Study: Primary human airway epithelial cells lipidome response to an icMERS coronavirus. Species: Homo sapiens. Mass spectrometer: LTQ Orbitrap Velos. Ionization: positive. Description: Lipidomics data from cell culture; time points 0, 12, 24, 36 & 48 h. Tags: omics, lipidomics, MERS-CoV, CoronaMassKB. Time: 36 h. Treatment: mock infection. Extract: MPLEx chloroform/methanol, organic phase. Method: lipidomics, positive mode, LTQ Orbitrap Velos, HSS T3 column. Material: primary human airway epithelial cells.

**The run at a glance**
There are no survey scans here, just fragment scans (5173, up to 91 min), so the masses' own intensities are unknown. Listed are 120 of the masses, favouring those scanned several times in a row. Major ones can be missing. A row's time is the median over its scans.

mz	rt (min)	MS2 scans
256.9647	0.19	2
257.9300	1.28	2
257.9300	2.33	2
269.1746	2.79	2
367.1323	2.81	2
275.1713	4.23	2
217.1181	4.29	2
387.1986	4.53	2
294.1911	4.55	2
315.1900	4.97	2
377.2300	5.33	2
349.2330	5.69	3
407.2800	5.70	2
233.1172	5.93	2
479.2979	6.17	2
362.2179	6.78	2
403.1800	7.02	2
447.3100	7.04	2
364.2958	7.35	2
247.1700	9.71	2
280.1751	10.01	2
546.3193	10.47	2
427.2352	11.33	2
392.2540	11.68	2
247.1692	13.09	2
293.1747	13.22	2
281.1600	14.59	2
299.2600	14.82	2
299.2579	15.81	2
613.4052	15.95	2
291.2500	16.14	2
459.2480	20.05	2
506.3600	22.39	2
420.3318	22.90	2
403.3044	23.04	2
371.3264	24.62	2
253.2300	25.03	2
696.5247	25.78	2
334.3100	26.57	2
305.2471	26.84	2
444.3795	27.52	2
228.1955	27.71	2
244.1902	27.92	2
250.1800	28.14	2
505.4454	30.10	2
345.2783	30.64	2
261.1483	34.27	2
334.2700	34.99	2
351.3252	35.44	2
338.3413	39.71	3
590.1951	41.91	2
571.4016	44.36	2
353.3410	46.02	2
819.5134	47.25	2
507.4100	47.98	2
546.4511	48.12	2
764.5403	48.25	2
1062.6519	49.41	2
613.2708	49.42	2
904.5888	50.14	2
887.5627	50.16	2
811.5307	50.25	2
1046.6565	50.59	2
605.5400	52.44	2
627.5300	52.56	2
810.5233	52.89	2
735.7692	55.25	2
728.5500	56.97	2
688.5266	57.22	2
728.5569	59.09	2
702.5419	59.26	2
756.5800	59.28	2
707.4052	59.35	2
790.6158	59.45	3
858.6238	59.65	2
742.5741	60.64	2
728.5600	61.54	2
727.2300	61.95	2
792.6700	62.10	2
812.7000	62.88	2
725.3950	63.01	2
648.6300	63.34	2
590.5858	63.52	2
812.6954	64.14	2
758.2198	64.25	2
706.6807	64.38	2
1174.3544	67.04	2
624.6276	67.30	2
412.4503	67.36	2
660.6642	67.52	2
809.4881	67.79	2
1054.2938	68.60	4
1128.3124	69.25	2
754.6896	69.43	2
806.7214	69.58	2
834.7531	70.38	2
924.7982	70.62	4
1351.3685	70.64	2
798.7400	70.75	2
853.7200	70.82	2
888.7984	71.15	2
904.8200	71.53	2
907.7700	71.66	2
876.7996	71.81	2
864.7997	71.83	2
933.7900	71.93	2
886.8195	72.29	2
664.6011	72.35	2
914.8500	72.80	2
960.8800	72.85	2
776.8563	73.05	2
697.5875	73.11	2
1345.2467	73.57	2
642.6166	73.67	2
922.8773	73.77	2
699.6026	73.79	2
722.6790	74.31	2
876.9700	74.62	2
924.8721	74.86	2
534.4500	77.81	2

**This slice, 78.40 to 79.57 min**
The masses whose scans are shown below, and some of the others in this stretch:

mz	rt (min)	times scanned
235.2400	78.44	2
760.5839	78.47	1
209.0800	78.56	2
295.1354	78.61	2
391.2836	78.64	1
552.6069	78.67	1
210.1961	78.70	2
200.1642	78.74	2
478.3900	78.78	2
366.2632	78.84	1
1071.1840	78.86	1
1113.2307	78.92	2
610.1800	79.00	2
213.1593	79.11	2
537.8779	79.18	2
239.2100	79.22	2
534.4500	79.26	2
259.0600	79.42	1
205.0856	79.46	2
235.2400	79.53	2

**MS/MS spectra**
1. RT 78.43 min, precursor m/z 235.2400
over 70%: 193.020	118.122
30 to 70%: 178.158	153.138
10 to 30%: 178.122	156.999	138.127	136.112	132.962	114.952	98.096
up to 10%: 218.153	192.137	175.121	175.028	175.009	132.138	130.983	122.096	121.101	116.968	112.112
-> The ion at 118.122 would be the monomer if this is a proton-bound dimer. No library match. Formula: undetermined.

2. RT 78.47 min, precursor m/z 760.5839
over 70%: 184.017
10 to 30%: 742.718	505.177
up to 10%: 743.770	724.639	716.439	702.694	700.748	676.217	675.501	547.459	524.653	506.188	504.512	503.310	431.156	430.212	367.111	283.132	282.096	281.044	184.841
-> Best ion formula, uncertain: C42H83NO8P+.

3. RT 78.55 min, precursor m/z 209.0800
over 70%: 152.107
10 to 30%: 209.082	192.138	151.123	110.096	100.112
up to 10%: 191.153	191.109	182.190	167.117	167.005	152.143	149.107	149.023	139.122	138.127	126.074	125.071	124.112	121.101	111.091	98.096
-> Best ion formula, uncertain: C11H13O4+. A better scan would help confirm this.

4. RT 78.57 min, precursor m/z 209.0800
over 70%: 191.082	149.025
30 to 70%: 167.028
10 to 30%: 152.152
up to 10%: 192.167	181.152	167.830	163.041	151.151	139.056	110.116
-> Best ion formula, uncertain: C11H13O4+. A better scan would help confirm this. Some main peaks are unassigned, so the spectrum may be mixed.

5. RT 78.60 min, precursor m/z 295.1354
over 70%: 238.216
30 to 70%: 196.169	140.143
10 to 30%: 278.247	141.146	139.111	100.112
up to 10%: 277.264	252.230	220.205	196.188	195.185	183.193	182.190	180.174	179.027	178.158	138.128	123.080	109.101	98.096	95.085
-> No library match. Formula: undetermined.

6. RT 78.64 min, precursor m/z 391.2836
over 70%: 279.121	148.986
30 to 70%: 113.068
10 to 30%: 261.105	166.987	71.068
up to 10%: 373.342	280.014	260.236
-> Best ion formula, uncertain: C24H39O4+. A better scan would help confirm this. Some main peaks are unassigned, so the spectrum may be mixed.

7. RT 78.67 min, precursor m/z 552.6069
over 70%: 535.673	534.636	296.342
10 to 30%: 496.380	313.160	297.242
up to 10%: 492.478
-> Reads as inorganic or metal-containing ion. A better scan would help confirm this. (p = 0.76)

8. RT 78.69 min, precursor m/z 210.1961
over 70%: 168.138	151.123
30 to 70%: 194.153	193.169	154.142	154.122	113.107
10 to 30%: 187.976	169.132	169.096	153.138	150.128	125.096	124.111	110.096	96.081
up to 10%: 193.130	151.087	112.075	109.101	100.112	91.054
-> Ion C12H24N3+, likely [M+H]+ of C12H23N3; structure open. A better scan would help confirm this. (p = 0.79).
Peak assignments: 91.054 C7H7+; 96.081 C6H10N+; 100.112 C6H14N+; 109.101 C8H13+; 110.096 C7H12N+; 113.107 C6H13N2+; 124.111 C8H14N+; 150.128 C10H16N+; 151.123 C9H15N2+; 153.138 C9H17N2+; 193.169 C12H21N2+

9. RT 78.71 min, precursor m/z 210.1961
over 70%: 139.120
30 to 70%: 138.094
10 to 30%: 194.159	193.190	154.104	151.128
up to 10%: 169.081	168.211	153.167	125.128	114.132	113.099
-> Ion formula C12H24N3+; adduct and structure open. A better scan would help confirm this. Some main peaks are unassigned, so the spectrum may be mixed.

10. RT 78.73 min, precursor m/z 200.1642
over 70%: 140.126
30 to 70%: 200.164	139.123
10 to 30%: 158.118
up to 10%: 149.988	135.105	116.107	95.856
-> Best ion formula, uncertain: C11H22NO2+. The call may need more than this one scan.

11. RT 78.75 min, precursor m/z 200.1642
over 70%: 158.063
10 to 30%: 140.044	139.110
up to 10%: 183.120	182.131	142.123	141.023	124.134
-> Best ion formula, uncertain: C11H22NO2+. Some main peaks are unassigned, so the spectrum may be mixed.

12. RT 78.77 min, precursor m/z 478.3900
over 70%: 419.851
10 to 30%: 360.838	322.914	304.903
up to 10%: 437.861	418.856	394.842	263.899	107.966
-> Best ion formula, uncertain: C29H52NO4+. A better scan would help confirm this. Some main peaks are unassigned, so the spectrum may be mixed.

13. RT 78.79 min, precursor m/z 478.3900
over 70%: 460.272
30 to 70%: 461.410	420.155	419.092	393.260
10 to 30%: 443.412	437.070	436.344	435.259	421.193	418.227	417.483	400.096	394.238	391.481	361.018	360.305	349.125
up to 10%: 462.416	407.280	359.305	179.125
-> Best ion formula, uncertain: C29H52NO4+. A better scan would help confirm this. Some main peaks are unassigned, so the spectrum may be mixed.

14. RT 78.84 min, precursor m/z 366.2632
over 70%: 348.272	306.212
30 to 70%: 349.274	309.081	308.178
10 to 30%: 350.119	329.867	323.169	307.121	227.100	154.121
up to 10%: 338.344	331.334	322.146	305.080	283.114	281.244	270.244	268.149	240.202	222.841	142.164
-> Best ion formula, uncertain: C21H36NO4+. Some main peaks are unassigned, so the spectrum may be mixed.

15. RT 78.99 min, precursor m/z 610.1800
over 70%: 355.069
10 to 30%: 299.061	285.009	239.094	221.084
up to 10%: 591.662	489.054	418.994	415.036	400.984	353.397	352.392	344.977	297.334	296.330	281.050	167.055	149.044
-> Reads as siloxane background ion. (p = 0.95)

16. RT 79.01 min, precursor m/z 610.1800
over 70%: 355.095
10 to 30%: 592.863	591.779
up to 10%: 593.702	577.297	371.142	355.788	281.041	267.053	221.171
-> Reads as siloxane background ion. A better scan would help confirm this. (p = 0.93)

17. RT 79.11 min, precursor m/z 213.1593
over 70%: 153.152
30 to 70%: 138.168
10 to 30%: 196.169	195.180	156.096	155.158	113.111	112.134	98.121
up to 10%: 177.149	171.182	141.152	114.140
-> Best ion formula, uncertain: C11H21N2O2+. Some main peaks are unassigned, so the spectrum may be mixed.

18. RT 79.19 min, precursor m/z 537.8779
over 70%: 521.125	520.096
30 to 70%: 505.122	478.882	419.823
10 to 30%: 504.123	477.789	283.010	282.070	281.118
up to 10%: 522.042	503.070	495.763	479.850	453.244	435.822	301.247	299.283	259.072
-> Reads as inorganic or metal-containing ion. A better scan would help confirm this. (p = 0.78)

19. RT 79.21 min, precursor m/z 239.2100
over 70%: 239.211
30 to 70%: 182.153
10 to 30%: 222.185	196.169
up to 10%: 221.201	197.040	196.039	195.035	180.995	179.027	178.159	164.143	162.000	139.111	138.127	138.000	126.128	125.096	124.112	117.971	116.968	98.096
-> Ion C14H27N2O+, likely [M+H]+ of C14H26N2O; structure open. (p = 0.71).
Peak assignments: 98.096 C6H12N+; 124.112 C8H14N+; 125.096 C8H13O+; 126.128 C8H16N+; 138.127 C9H16N+; 139.111 C9H15O+; 164.143 C11H18N+; 178.159 C12H20N+; 182.153 C11H20NO+; 196.169 C12H22NO+; 221.201 C14H25N2+; 222.185 C14H24NO+; 239.211 C14H27N2O+ (precursor)

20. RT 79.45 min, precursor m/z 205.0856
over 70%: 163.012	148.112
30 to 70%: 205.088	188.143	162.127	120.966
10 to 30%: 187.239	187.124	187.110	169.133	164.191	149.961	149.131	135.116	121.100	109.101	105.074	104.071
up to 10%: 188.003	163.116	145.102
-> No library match. Formula: undetermined. Small ions: 109.101 C8H13+.

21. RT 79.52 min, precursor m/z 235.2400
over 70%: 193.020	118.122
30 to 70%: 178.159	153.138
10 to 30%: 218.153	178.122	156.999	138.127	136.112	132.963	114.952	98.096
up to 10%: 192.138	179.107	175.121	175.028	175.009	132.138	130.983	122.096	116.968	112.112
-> The ion at 118.122 would be the monomer if this is a proton-bound dimer. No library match. Formula: undetermined.

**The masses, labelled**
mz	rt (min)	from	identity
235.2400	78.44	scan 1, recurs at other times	unassigned (perhaps background, or a peak's tail)
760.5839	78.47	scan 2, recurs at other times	tentatively C42H83NO8P+ (perhaps background, or a peak's tail)
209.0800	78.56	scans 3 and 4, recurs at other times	tentatively C11H13O4+ (perhaps background, or a peak's tail)
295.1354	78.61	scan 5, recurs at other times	unassigned (perhaps background, or a peak's tail)
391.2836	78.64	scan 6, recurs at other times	tentatively C24H39O4+ (the spectrum may be mixed) (perhaps background, or a peak's tail)
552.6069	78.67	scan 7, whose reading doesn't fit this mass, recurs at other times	unassigned (perhaps background, or a peak's tail)
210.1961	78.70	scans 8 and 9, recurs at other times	probably C12H23N3 [M+H]+ (perhaps background, or a peak's tail)
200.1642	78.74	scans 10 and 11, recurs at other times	tentatively C11H22NO2+ (perhaps background, or a peak's tail)
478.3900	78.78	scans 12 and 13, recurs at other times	tentatively C29H52NO4+ (the spectrum may be mixed) (perhaps background, or a peak's tail)
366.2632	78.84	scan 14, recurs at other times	tentatively C21H36NO4+ (the spectrum may be mixed) (perhaps background, or a peak's tail)
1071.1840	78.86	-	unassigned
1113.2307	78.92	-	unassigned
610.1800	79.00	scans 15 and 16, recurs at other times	probably a siloxane background ion (perhaps background, or a peak's tail)
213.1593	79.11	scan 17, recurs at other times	tentatively C11H21N2O2+ (the spectrum may be mixed) (perhaps background, or a peak's tail)
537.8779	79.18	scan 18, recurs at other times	probably an inorganic or metal-containing ion (perhaps background, or a peak's tail)
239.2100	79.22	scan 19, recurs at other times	probably C14H26N2O [M+H]+ (perhaps background, or a peak's tail)
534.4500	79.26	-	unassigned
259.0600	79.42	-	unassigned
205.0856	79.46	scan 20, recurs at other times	unassigned (perhaps background, or a peak's tail)
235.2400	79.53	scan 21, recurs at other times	unassigned (perhaps background, or a peak's tail)